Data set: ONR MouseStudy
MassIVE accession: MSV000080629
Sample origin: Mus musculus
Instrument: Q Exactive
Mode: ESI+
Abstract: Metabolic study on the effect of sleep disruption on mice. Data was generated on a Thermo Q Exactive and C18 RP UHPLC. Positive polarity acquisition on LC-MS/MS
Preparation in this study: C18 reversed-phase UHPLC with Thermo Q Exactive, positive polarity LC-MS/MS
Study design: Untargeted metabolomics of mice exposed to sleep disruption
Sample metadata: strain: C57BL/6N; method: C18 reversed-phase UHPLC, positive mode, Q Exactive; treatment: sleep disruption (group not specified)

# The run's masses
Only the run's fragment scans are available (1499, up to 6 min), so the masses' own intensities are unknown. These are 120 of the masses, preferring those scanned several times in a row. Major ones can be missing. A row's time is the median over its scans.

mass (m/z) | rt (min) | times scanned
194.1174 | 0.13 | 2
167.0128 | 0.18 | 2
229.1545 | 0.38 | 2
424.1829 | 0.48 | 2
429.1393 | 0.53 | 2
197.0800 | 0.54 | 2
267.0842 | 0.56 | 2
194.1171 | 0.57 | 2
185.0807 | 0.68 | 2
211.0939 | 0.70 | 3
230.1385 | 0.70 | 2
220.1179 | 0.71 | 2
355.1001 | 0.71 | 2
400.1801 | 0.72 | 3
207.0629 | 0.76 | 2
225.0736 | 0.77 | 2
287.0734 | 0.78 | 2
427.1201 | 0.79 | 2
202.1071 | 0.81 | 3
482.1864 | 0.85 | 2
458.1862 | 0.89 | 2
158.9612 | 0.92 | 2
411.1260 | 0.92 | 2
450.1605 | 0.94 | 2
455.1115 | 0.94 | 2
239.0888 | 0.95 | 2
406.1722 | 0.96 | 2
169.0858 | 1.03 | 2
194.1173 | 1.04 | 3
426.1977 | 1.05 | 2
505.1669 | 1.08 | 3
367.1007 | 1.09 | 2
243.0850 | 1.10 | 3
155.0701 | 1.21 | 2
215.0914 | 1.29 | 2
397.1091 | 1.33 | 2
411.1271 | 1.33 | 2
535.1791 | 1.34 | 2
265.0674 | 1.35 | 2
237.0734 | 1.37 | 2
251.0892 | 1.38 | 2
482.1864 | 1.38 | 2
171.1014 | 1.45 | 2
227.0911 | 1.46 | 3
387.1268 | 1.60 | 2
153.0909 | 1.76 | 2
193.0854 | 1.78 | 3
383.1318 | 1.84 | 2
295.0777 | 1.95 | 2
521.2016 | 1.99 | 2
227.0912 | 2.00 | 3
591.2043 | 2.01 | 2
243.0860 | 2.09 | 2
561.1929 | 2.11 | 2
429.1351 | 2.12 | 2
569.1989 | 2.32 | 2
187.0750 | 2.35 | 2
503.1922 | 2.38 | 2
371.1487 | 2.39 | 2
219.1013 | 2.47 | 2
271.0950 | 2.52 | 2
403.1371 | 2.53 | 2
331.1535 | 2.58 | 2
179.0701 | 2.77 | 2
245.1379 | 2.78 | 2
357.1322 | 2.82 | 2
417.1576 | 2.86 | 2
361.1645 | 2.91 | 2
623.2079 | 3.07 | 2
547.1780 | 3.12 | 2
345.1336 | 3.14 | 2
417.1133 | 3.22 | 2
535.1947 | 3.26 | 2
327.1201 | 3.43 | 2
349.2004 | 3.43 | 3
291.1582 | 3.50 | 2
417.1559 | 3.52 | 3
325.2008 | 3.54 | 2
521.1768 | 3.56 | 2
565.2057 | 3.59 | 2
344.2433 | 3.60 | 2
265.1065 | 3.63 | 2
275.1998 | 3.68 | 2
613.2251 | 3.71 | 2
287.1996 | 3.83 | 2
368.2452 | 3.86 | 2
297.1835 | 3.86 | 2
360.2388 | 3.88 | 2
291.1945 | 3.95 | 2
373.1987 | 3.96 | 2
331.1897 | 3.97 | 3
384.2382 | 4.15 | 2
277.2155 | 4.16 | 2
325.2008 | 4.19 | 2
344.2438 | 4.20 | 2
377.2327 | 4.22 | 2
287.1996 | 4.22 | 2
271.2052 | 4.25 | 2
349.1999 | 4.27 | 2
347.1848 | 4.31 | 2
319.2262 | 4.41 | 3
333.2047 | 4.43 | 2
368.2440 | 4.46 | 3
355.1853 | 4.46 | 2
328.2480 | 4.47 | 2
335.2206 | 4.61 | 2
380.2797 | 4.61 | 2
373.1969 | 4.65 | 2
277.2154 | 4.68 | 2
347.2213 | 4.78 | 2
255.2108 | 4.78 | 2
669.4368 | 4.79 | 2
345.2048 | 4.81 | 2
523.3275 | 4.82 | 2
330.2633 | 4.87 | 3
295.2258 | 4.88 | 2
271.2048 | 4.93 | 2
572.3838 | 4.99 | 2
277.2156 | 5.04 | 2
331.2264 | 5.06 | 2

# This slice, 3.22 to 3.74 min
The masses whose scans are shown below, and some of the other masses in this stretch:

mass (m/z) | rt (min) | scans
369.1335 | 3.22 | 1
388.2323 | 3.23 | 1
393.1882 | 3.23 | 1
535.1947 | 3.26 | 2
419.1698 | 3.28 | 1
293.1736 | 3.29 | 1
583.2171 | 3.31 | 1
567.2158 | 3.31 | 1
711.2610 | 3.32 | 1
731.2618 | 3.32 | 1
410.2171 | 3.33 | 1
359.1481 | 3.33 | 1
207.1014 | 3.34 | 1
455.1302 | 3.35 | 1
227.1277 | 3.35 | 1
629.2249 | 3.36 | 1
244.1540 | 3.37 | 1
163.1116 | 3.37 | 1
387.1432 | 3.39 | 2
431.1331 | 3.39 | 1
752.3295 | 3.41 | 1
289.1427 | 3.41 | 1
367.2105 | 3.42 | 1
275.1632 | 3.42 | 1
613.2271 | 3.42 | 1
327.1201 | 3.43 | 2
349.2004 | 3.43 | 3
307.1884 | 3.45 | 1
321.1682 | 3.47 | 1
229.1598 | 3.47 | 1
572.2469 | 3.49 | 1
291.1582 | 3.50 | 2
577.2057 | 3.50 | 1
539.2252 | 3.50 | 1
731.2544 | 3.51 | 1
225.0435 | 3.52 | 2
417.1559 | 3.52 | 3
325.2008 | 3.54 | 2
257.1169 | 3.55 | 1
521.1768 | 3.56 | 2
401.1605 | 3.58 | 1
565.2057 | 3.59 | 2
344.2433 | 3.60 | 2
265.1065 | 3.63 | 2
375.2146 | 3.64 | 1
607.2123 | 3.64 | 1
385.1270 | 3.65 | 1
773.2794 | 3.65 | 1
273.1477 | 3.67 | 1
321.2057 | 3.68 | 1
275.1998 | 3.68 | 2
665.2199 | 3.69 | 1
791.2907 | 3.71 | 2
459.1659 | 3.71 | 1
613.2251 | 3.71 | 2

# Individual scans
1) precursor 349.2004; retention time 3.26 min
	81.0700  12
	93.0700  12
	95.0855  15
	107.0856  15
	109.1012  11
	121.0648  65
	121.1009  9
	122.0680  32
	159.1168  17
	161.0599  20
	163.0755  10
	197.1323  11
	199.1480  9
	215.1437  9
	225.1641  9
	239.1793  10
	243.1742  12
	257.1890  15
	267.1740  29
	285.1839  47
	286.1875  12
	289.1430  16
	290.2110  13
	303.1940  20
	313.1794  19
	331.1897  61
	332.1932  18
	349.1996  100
The ion is C20H29O5+. This scan alone may not settle the call. Confidence 0.98.
Fragment ions:
  349.1996 precursor
  331.1897 C20H27O4+ (H2O lost)
  313.1794 C20H25O3+ (2 H2O lost)
  303.1940 C19H27O3+ (CH2O2 lost)
  289.1430 C17H21O4+ (C3H8O lost)
  285.1839 C19H25O2+ (CH2O2 + H2O lost)
  267.1740 C19H23O+
  257.1890 C18H25O+ (C2H4O4 lost)
  243.1742 C17H23O+ (C3H6O4 lost)
  239.1793 C18H23+ (C2H6O5 lost)
  225.1641 C17H21+ (C3H8O5 lost)
  215.1437 C15H19O+ (C5H10O4 lost)
  199.1480 C15H19+ (C5H10O5 lost)
  197.1323 C15H17+ (C5H12O5 lost)
  163.0755 C10H11O2+ (C10H18O3 lost)
  161.0599 C10H9O2+ (C10H20O3 lost)
  159.1168 C12H15+ (C8H14O5 lost)
  121.1009 C9H13+
  109.1012 C8H13+
  107.0856 C8H11+
  95.0855 C7H11+
  93.0700 C7H9+
  81.0700 C6H9+

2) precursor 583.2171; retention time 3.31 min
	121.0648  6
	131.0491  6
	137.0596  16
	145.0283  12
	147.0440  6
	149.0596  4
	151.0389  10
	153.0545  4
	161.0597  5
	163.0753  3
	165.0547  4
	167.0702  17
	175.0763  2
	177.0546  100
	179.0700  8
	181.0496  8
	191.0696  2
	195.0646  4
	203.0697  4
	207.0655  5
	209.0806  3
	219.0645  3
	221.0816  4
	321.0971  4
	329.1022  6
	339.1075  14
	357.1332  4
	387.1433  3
The ion is C31H35O11+. Confidence 0.98.
Fragment ions:
  357.1332 C20H21O6+
  339.1075 C16H19O8+
  329.1022 C18H17O6+
  207.0655 C11H11O4+
  203.0697 C12H11O3+
  181.0496 C9H9O4+
  179.0700 C10H11O3+
  177.0546 C10H9O3+
  167.0702 C9H11O3+
  165.0547 C9H9O3+
  161.0597 C10H9O2+
  153.0545 C8H9O3+
  151.0389 C8H7O3+
  147.0440 C9H7O2+
  145.0283 C9H5O2+
  131.0491 C9H7O+

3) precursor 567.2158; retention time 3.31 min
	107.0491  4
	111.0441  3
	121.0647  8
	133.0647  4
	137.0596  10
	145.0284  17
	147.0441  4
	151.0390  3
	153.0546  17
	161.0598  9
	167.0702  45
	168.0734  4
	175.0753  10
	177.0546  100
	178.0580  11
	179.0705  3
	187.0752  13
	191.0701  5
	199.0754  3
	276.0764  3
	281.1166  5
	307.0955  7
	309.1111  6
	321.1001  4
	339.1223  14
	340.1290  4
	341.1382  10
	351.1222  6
Small ions: 153.0546 C8H9O3+. Ranked ion formulas (unconfirmed): C30H35N2O7S+, score 0.09.

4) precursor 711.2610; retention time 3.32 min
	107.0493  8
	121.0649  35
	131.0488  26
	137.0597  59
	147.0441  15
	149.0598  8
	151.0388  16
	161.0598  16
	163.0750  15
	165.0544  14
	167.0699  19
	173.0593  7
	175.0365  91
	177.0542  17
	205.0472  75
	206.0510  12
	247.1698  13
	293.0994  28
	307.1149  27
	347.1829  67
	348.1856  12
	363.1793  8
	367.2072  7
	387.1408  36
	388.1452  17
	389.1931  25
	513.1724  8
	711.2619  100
C35H44NaO14+; most likely C35H44O14 as [M+Na]+. No structure assigned. Confidence 0.91.
Fragment ions:
  711.2619 precursor
  513.1724 C25H30NaO10+ (C10H14O4 lost)
  389.1931 C20H30NaO6+
  387.1408 C19H24NaO7+
  347.1829 C18H28NaO5+
  307.1149 C14H20NaO6+
  293.0994 C13H18NaO6+
  247.1698 C16H23O2+
  205.0472 C9H10NaO4+
  177.0542 C10H9O3+
  175.0365 C8H8NaO3+
  173.0593 C11H9O2+
  167.0699 C9H11O3+
  165.0544 C9H9O3+
  163.0750 C10H11O2+
  161.0598 C10H9O2+
  151.0388 C8H7O3+
  149.0598 C9H9O2+
  147.0441 C9H7O2+
  131.0488 C9H7O+
  107.0493 C7H7O+

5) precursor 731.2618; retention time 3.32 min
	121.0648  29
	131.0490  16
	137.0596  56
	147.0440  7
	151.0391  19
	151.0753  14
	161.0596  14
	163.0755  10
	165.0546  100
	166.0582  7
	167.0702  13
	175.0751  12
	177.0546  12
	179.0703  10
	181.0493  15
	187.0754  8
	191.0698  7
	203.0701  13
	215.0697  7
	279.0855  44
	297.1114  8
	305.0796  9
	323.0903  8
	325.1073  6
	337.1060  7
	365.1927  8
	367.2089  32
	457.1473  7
C26H51O21S+ fits the precursor's mass; [M+H]+ of C26H50O21S. Structure not assigned.
Fragment ions:
  367.2089 C24H31OS+
  365.1927 C24H29OS+
  325.1073 C19H17O5+
  305.0796 C19H13O4+
  297.1114 C18H17O4+
  279.0855 C14H15O6+
  215.0697 C13H11O3+
  203.0701 C12H11O3+
  191.0698 C11H11O3+
  187.0754 C12H11O2+
  181.0493 C9H9O4+
  179.0703 C10H11O3+
  177.0546 C10H9O3+
  175.0751 C11H11O2+
  167.0702 C9H11O3+
  165.0546 C9H9O3+
  163.0755 C10H11O2+
  161.0596 C10H9O2+
  151.0753 C9H11O2+
  151.0391 C8H7O3+
  147.0440 C9H7O2+
  131.0490 C9H7O+

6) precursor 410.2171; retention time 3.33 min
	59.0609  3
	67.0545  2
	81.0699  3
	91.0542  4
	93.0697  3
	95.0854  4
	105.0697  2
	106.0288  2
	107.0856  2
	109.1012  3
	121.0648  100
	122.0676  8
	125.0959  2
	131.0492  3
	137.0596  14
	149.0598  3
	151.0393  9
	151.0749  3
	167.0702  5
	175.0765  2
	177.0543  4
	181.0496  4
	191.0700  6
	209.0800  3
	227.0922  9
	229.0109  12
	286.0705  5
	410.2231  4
Ranked ion formulas (unconfirmed): C21H32NO7+, score 0.63. Assuming C21H32NO7+: fragments: 227.0922 C11H15O5+, 191.0700 C11H11O3+, 167.0702 C9H11O3+, 151.0393 C8H7O3+, 95.0854 C7H11+.

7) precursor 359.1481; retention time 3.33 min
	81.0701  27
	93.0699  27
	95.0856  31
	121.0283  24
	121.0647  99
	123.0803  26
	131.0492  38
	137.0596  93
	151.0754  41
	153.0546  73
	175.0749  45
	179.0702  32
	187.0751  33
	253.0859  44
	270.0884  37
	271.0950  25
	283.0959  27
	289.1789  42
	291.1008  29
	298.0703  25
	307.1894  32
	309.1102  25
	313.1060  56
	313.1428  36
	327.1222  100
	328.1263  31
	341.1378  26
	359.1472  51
C20H23O6+; most likely C20H22O6 as [M+H]+. No structure assigned. Confidence 0.85.
Structure candidates for C20H22O6 [M+H]+, most likely first:
  pinoresinol, COc1cc(C2OCC3C(c4ccc(O)c(OC)c4)OCC23)ccc1O 27%
  Dehydrodiconiferyl alcohol, COc1cc(C2Oc3c(OC)cc(C=CCO)cc3C2CO)ccc1O 11%
  COC1c2cc(O)ccc2OCC1C1COc2ccc(O)cc2C1OC 6%
  COc1ccc2c(c1)C(O)C(C1COc3ccc(OC)cc3C1O)CO2 5%
  something else 51%
Fragment ions:
  359.1472 precursor
  341.1378 C20H21O5+ (H2O lost)
  327.1222 C19H19O5+ (CH4O lost)
  313.1428 C19H21O4+ (CH2O2 lost)
  313.1060 C18H17O5+ (C2H6O lost)
  291.1008 C19H15O3+
  283.0959 C17H15O4+ (C3H8O2 lost)
  271.0950 C16H15O4+ (C4H8O2 lost)
  270.0884 C16H14O4+•
  253.0859 C16H13O3+ (C4H10O3 lost)
  187.0751 C12H11O2+ (C8H12O4 lost)
  179.0702 C10H11O3+ (C10H12O3 lost)
  175.0749 C11H11O2+ (C9H12O4 lost)
  153.0546 C8H9O3+
  151.0754 C9H11O2+
  131.0492 C9H7O+
  123.0803 C8H11O+
  121.0283 C7H5O2+
  95.0856 C7H11+
  93.0699 C7H9+
  81.0701 C6H9+

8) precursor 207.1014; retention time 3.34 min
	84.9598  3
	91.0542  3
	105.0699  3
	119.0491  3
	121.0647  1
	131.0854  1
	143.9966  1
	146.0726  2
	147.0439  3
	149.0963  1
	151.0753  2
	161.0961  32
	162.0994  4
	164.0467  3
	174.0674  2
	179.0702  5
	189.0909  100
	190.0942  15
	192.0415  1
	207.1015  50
C12H15O3+; most likely C12H14O3 as [M+H]+. No structure assigned. Confidence 0.95.
Structure candidates for C12H14O3 [M+H]+, most likely first:
  Cc1cc(C)c2c(c1O)C(=O)OC(C)C2 15%
  8-methoxy-3,5-dimethyl-3,4-dihydroisochromen-1-one, COc1ccc(C)c2c1C(=O)OC(C)C2 4%
  something else 81%
Fragment ions:
  207.1015 precursor
  189.0909 C12H13O2+ (H2O lost)
  179.0702 C10H11O3+ (C2H4 lost)
  161.0961 C11H13O+ (CH2O2 lost)

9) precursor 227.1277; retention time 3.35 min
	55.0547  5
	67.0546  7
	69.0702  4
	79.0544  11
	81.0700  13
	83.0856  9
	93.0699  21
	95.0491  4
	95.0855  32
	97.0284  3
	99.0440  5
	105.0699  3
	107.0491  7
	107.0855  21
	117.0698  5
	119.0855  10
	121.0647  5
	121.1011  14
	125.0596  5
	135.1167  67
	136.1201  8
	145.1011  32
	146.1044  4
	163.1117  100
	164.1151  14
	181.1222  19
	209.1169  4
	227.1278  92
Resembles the [M+H]+ spectrum of Dodecanedioic acid (O=C(O)CCCCCCCCCCC(=O)O, m/z 231.1591); the precursor differs by -H4. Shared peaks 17, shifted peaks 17. Formula C12H18O4, [M+H]+. The scaffold is a hypothesis.
Fragment ions:
  227.1278 precursor
  209.1169 C12H17O3+ (H2O lost)
  181.1222 C11H17O2+ (CH2O2 lost)
  163.1117 C11H15O+ (CH2O2 + H2O lost)
  145.1011 C11H13+
  135.1167 C10H15+ (C2H4O4 lost)
  125.0596 C7H9O2+ (C5H10O2 lost)
  121.1011 C9H13+ (C3H6O4 lost)
  119.0855 C9H11+ (C3H8O4 lost)
  117.0698 C9H9+
  107.0855 C8H11+ (C4H8O4 lost)
  107.0491 C7H7O+ (C5H12O3 lost)
  105.0699 C8H9+ (C4H10O4 lost)
  97.0284 C5H5O2+ (C7H14O2 lost)
  95.0855 C7H11+ (C5H8O4 lost)
  95.0491 C6H7O+ (C6H12O3 lost)
  93.0699 C7H9+ (C5H10O4 lost)
  83.0856 C6H11+ (C6H8O4 lost)
  81.0700 C6H9+ (C6H10O4 lost)
  79.0544 C6H7+ (C6H12O4 lost)
  69.0702 C5H9+ (C7H10O4 lost)
  67.0546 C5H7+ (C7H12O4 lost)
  55.0547 C4H7+ (C8H12O4 lost)

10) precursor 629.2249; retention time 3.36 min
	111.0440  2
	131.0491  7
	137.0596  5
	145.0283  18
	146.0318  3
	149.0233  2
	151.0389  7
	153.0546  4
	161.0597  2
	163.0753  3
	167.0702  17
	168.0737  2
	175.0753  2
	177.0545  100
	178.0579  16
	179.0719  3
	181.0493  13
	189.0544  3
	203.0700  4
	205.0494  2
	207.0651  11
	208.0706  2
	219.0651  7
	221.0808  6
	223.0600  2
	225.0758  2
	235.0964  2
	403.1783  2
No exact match. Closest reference: HDPP-syringaresinol, COc1cc(C(=O)C(CO)Oc2c(OC)cc(C3OCC4C(c5cc(OC)c(O)c(OC)c5)OCC34)cc2OC)cc(OC)c1O ([M+H]+ 643.2385), shifted by -14.0157 (-CH2). (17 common, 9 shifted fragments) That gives C32H36O13 ([M+H]+). Treat the relationship as a lead only.
Fragment ions:
  235.0964 C13H15O4+
  225.0758 C11H13O5+
  221.0808 C12H13O4+
  219.0651 C12H11O4+
  207.0651 C11H11O4+
  203.0700 C12H11O3+
  189.0544 C11H9O3+
  181.0493 C9H9O4+
  177.0545 C10H9O3+
  175.0753 C11H11O2+
  167.0702 C9H11O3+
  163.0753 C10H11O2+
  161.0597 C10H9O2+
  153.0546 C8H9O3+
  151.0389 C8H7O3+
  131.0491 C9H7O+

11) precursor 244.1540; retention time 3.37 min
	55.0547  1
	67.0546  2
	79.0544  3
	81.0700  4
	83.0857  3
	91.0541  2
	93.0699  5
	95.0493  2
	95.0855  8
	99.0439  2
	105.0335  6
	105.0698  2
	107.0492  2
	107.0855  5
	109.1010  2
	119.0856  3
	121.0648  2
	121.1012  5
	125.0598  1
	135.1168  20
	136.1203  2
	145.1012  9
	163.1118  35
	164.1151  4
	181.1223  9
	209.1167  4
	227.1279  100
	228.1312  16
Appears at about the same time as scan 9, and the two masses fit one molecule, C12H18O4, as [M+H]+ there and [M+NH4]+ here. That would make the ion C12H22NO4+.
Fragment ions:
  227.1279 C12H19O4+ (NH3 lost)
  181.1223 C11H17O2+ (CH5NO2 lost)
  163.1118 C11H15O+
  145.1012 C11H13+
  135.1168 C10H15+ (C2H7NO4 lost)
  121.1012 C9H13+ (C3H9NO4 lost)
  107.0855 C8H11+ (C4H11NO4 lost)
  105.0335 C7H5O+
  95.0855 C7H11+ (C5H11NO4 lost)
  93.0699 C7H9+ (C5H13NO4 lost)

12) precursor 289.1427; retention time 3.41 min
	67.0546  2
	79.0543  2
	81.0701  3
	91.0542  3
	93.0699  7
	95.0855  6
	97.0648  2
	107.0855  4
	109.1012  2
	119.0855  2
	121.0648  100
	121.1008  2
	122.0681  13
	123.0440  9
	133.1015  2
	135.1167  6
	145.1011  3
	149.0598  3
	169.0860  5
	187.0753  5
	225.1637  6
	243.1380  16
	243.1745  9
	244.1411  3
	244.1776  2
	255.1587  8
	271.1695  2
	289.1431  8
The ion is C17H21O4+. Confidence 0.99.
Fragment ions:
  289.1431 precursor
  243.1380 C16H19O2+ (CH2O2 lost)
  187.0753 C12H11O2+ (C5H10O2 lost)
  169.0860 C9H13O3+ (C8H8O lost)
  135.1167 C10H15+ (C7H6O4 lost)
  123.0440 C7H7O2+ (C10H14O2 lost)
  95.0855 C7H11+ (C10H10O4 lost)
  93.0699 C7H9+ (C10H12O4 lost)

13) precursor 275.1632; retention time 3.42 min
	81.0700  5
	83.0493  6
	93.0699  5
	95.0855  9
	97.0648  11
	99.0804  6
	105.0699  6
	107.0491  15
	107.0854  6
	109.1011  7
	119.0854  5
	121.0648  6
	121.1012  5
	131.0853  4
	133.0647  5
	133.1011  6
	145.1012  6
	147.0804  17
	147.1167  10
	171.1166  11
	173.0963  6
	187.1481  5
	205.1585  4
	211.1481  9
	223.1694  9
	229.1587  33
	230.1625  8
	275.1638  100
The ion is C17H23O3+. Confidence 1.00.
Structure candidates, most likely first:
  Podocarpic acid, CC1(C(=O)O)CCCC2(C)c3cc(O)ccc3CCC12 as [M+H]+ 44%
  CC12CCC(=O)C=C1CCC1C2=CCCC1(C)C(=O)O as [M+H]+ 8%
  13-Hydroxy-8,11,13-podocarpatrien-18-oic acid, CC1(C(=O)O)CCCC2(C)c3ccc(O)cc3CCC12 as [M+H]+ 7%
  CC12CCCC3(OC1=O)C2CC=C1CC(=O)CCC13C as [M+H]+ 6%
  CC1(C(=O)O)CCCC2(C)C3CCC(=O)C=C3C(O)CC12 as [M+H-H2O]+ 3%
  something else 32%
Fragment ions:
  275.1638 precursor
  229.1587 C16H21O+ (CH2O2 lost)
  211.1481 C16H19+ (CH2O2 + H2O lost)
  205.1585 C14H21O+ (C3H2O2 lost)
  187.1481 C14H19+ (C3H4O3 lost)
  173.0963 C12H13O+ (C5H10O2 lost)
  171.1166 C13H15+ (C4H8O3 lost)
  147.1167 C11H15+ (C6H8O3 lost)
  147.0804 C10H11O+ (C7H12O2 lost)
  145.1012 C11H13+ (C6H10O3 lost)
  133.1011 C10H13+ (C7H10O3 lost)
  133.0647 C9H9O+ (C8H14O2 lost)
  131.0853 C10H11+ (C7H12O3 lost)
  121.1012 C9H13+ (C8H10O3 lost)
  119.0854 C9H11+ (C8H12O3 lost)
  109.1011 C8H13+ (C9H10O3 lost)
  107.0854 C8H11+ (C9H12O3 lost)
  107.0491 C7H7O+ (C10H16O2 lost)
  105.0699 C8H9+ (C9H14O3 lost)
  99.0804 C6H11O+ (C11H12O2 lost)
  97.0648 C6H9O+ (C11H14O2 lost)
  95.0855 C7H11+ (C10H12O3 lost)
  93.0699 C7H9+ (C10H14O3 lost)
  83.0493 C5H7O+ (C12H16O2 lost)
  81.0700 C6H9+ (C11H14O3 lost)

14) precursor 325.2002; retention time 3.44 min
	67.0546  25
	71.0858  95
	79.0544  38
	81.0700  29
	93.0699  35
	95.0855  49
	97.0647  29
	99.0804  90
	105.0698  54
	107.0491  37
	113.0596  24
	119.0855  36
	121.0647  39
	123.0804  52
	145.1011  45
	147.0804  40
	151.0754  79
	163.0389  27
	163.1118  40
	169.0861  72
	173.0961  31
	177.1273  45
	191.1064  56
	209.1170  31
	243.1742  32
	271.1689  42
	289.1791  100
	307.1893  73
The ion is C18H29O5+. Confidence 1.00.
Fragment ions:
  307.1893 C18H27O4+ (H2O lost)
  289.1791 C18H25O3+ (2 H2O lost)
  271.1689 C18H23O2+ (3 H2O lost)
  243.1742 C17H23O+
  209.1170 C12H17O3+ (C6H12O2 lost)
  191.1064 C12H15O2+ (C6H14O3 lost)
  177.1273 C12H17O+ (C6H12O4 lost)
  173.0961 C12H13O+
  169.0861 C9H13O3+ (C9H16O2 lost)
  163.1118 C11H15O+ (C7H14O4 lost)
  163.0389 C9H7O3+
  151.0754 C9H11O2+ (C9H18O3 lost)
  147.0804 C10H11O+ (C8H18O4 lost)
  145.1011 C11H13+ (C7H16O5 lost)
  123.0804 C8H11O+
  119.0855 C9H11+
  113.0596 C6H9O2+
  107.0491 C7H7O+
  105.0698 C8H9+
  99.0804 C6H11O+
  97.0647 C6H9O+
  95.0855 C7H11+
  93.0699 C7H9+
  81.0700 C6H9+
  79.0544 C6H7+
  71.0858 C5H11+
  67.0546 C5H7+

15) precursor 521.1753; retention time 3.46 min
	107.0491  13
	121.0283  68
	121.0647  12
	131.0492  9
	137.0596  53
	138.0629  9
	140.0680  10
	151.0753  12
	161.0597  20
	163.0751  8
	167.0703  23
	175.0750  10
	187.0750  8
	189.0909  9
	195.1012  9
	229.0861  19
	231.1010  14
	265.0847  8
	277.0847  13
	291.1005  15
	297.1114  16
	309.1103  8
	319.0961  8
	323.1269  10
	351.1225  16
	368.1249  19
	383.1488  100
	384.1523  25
Small ions: 107.0491 C7H7O+. Ranked ion formulas (unconfirmed): C24H29N2O11+, score 0.42.

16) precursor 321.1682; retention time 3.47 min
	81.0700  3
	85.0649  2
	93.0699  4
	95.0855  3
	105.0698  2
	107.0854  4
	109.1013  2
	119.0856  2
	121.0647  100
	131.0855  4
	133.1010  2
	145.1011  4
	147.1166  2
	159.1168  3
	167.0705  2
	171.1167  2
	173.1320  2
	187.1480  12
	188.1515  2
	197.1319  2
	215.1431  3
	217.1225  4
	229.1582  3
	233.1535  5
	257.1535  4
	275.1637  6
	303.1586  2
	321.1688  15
C18H25O5+; most likely C18H24O5 as [M+H]+. No structure assigned. Confidence 0.82.
Fragment ions:
  321.1688 precursor
  275.1637 C17H23O3+ (CH2O2 lost)
  257.1535 C17H21O2+ (CH2O2 + H2O lost)
  233.1535 C15H21O2+ (C3H4O3 lost)
  217.1225 C14H17O2+ (C4H8O3 lost)
  187.1480 C14H19+ (C4H6O5 lost)
  145.1011 C11H13+ (C7H12O5 lost)

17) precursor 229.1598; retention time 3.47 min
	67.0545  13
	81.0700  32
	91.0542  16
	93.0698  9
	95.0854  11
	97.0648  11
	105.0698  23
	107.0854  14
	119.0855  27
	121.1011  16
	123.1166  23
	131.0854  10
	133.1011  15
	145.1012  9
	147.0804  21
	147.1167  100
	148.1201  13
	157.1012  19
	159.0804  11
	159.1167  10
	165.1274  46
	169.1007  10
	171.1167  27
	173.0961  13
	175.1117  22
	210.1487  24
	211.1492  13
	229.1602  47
The ion is C16H21O+. Confidence 0.99.
Fragment ions:
  229.1602 precursor
  175.1117 C12H15O+ (C4H6 lost)
  173.0961 C12H13O+ (C4H8 lost)
  171.1167 C13H15+ (C3H6O lost)
  169.1007 C13H13+ (C3H8O lost)
  165.1274 C11H17O+ (C5H4 lost)
  159.1167 C12H15+ (C4H6O lost)
  159.0804 C11H11O+ (C5H10 lost)
  157.1012 C12H13+ (C4H8O lost)
  147.1167 C11H15+ (C5H6O lost)
  147.0804 C10H11O+ (C6H10 lost)
  145.1012 C11H13+ (C5H8O lost)
  133.1011 C10H13+ (C6H8O lost)
  131.0854 C10H11+ (C6H10O lost)
  123.1166 C9H15+ (C7H6O lost)
  121.1011 C9H13+ (C7H8O lost)
  119.0855 C9H11+ (C7H10O lost)
  107.0854 C8H11+ (C8H10O lost)
  105.0698 C8H9+ (C8H12O lost)
  97.0648 C6H9O+ (C10H12 lost)
  95.0854 C7H11+ (C9H10O lost)
  93.0698 C7H9+ (C9H12O lost)
  91.0542 C7H7+ (C9H14O lost)
  81.0700 C6H9+ (C10H12O lost)
  67.0545 C5H7+ (C11H14O lost)

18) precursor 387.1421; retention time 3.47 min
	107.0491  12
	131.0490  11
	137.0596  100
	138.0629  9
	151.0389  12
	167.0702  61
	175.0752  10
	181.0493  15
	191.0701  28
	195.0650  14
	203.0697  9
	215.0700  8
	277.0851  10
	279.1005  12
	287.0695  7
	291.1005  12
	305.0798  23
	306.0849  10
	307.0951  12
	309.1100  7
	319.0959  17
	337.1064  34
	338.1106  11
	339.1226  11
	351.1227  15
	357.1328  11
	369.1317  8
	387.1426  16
The ion is C21H23O7+. Confidence 1.00.
Fragment ions:
  387.1426 precursor
  369.1317 C21H21O6+ (H2O lost)
  357.1328 C20H21O6+ (CH2O lost)
  351.1227 C21H19O5+ (2 H2O lost)
  339.1226 C20H19O5+ (CH4O2 lost)
  337.1064 C20H17O5+
  319.0959 C20H15O4+
  307.0951 C19H15O4+
  305.0798 C19H13O4+
  291.1005 C19H15O3+
  287.0695 C19H11O3+
  279.1005 C18H15O3+ (C3H8O4 lost)
  277.0851 C18H13O3+
  215.0700 C13H11O3+ (C8H12O4 lost)
  203.0697 C12H11O3+ (C9H12O4 lost)
  195.0650 C10H11O4+ (C11H12O3 lost)
  191.0701 C11H11O3+ (C10H12O4 lost)
  181.0493 C9H9O4+
  175.0752 C11H11O2+
  167.0702 C9H11O3+
  151.0389 C8H7O3+
  131.0490 C9H7O+
  107.0491 C7H7O+

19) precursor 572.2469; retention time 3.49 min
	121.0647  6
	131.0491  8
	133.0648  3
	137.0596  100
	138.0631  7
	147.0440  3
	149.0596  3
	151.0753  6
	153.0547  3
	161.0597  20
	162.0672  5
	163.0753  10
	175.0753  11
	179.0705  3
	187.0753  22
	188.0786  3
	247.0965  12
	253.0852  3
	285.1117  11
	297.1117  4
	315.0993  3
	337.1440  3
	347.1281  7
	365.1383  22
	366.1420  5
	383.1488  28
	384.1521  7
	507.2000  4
C30H38NO10+; most likely C30H34O10 as [M+NH4]+. No structure assigned. Confidence 0.99.
Fragment ions:
  383.1488 C22H23O6+ (C8H15NO4 lost)
  365.1383 C22H21O5+
  347.1281 C22H19O4+
  285.1117 C17H17O4+
  247.0965 C14H15O4+
  187.0753 C12H11O2+
  175.0753 C11H11O2+
  163.0753 C10H11O2+
  161.0597 C10H9O2+
  151.0753 C9H11O2+
  131.0491 C9H7O+

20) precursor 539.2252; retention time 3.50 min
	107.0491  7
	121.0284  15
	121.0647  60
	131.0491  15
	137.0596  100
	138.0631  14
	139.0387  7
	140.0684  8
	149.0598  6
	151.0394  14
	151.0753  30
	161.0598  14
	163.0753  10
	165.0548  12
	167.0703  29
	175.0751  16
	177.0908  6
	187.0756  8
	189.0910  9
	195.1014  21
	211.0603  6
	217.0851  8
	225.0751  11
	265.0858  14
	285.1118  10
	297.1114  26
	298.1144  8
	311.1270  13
Tentative composition C30H35O9+. Confidence 0.55.
Fragment ions:
  311.1270 C19H19O4+
  297.1114 C18H17O4+
  285.1118 C17H17O4+
  265.0858 C17H13O3+
  225.0751 C11H13O5+
  217.0851 C13H13O3+
  211.0603 C10H11O5+
  195.1014 C11H15O3+
  189.0910 C12H13O2+
  187.0756 C12H11O2+
  177.0908 C11H13O2+
  175.0751 C11H11O2+
  167.0703 C9H11O3+
  165.0548 C9H9O3+
  163.0753 C10H11O2+
  161.0598 C10H9O2+
  151.0753 C9H11O2+
  151.0394 C8H7O3+
  149.0598 C9H9O2+
  139.0387 C7H7O3+
  131.0491 C9H7O+
  121.0284 C7H5O2+
  107.0491 C7H7O+

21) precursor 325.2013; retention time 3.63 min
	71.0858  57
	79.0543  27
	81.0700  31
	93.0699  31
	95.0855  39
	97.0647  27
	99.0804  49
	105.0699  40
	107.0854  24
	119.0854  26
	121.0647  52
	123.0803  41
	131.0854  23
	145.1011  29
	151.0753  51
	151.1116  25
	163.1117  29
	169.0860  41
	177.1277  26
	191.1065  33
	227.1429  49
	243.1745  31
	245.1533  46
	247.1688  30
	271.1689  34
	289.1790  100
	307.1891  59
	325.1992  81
Tentative composition C18H29O5+. Confidence 0.82.
Fragment ions:
  325.1992 precursor
  307.1891 C18H27O4+ (H2O lost)
  289.1790 C18H25O3+ (2 H2O lost)
  271.1689 C18H23O2+ (3 H2O lost)
  247.1688 C16H23O2+ (C2H6O3 lost)
  245.1533 C16H21O2+
  243.1745 C17H23O+
  227.1429 C16H19O+
  191.1065 C12H15O2+ (C6H14O3 lost)
  177.1277 C12H17O+ (C6H12O4 lost)
  169.0860 C9H13O3+ (C9H16O2 lost)
  163.1117 C11H15O+ (C7H14O4 lost)
  151.1116 C10H15O+ (C8H14O4 lost)
  151.0753 C9H11O2+ (C9H18O3 lost)
  145.1011 C11H13+ (C7H16O5 lost)
  131.0854 C10H11+ (C8H18O5 lost)
  123.0803 C8H11O+
  119.0854 C9H11+
  107.0854 C8H11+
  105.0699 C8H9+
  99.0804 C6H11O+
  97.0647 C6H9O+
  95.0855 C7H11+
  93.0699 C7H9+
  81.0700 C6H9+
  79.0543 C6H7+
  71.0858 C5H11+

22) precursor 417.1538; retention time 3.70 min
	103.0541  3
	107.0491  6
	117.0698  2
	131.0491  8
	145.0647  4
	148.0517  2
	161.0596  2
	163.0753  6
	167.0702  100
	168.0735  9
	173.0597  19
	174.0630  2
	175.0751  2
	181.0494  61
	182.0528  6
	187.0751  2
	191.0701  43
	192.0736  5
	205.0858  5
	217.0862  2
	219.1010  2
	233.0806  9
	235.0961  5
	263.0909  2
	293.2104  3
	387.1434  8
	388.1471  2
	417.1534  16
The ion is C22H25O8+. Confidence 1.00. Class: Furanoid lignans.
Fragment ions:
  417.1534 precursor
  387.1434 C21H23O7+ (CH2O lost)
  235.0961 C13H15O4+ (C9H10O4 lost)
  233.0806 C13H13O4+ (C9H12O4 lost)
  205.0858 C12H13O3+
  191.0701 C11H11O3+
  181.0494 C9H9O4+
  173.0597 C11H9O2+
  167.0702 C9H11O3+
  163.0753 C10H11O2+
  145.0647 C10H9O+
  131.0491 C9H7O+
  107.0491 C7H7O+

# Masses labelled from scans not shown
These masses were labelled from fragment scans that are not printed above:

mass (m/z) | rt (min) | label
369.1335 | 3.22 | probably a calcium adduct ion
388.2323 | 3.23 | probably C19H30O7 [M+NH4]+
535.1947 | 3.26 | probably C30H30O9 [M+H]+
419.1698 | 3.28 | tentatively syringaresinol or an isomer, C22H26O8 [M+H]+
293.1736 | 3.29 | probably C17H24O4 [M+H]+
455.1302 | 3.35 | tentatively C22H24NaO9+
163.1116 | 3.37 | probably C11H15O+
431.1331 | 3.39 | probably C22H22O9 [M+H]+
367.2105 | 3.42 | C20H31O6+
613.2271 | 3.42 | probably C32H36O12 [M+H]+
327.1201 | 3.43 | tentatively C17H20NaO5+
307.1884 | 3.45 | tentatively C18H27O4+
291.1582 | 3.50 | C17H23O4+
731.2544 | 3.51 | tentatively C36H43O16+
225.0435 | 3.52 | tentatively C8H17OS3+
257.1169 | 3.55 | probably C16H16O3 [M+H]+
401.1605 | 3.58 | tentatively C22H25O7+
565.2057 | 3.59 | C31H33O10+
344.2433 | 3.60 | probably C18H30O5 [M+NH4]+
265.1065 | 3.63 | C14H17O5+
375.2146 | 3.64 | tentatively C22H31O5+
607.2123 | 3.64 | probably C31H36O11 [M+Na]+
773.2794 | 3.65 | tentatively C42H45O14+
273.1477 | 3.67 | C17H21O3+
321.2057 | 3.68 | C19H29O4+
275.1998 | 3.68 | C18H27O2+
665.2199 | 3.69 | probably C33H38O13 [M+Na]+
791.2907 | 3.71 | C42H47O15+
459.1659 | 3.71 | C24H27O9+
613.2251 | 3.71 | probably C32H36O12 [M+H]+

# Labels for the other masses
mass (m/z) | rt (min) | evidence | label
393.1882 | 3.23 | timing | probably [M+Na]+ of the molecule that gives 388.2323 (C19H30O7)
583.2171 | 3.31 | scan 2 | C31H35O11+
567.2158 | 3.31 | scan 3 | unknown
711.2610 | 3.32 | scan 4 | probably C35H44O14 [M+Na]+
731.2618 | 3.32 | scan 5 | probably C26H50O21S [M+H]+
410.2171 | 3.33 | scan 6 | unknown
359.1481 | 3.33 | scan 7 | probably C20H22O6 [M+H]+
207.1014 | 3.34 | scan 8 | probably C12H14O3 [M+H]+
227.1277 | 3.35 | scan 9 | probably C12H18O4 [M+H]+
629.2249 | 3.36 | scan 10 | probably C32H36O13 [M+H]+
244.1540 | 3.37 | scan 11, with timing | probably [M+NH4]+ of the molecule that gives 227.1277 (C12H18O4)
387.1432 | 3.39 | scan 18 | C21H23O7+
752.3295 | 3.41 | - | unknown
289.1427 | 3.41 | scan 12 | C17H21O4+
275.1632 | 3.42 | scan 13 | C17H23O3+
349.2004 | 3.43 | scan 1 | probably C20H29O5+
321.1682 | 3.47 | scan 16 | probably C18H24O5 [M+H]+
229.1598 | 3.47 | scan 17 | C16H21O+
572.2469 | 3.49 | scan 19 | probably C30H34O10 [M+NH4]+
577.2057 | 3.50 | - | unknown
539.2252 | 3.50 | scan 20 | tentatively C30H35O9+
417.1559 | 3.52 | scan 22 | C22H25O8+
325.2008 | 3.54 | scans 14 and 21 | C18H29O5+
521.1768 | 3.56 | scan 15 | unknown
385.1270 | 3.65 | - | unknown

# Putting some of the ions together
- At 3.23 min, 2 masses probably come from one molecule, C19H30O7: 388.2323 [M+NH4]+ and 393.1882 [M+Na]+.
- At 3.35 min, 2 masses probably come from one molecule, C12H18O4: 227.1277 [M+H]+ and 244.1540 [M+NH4]+.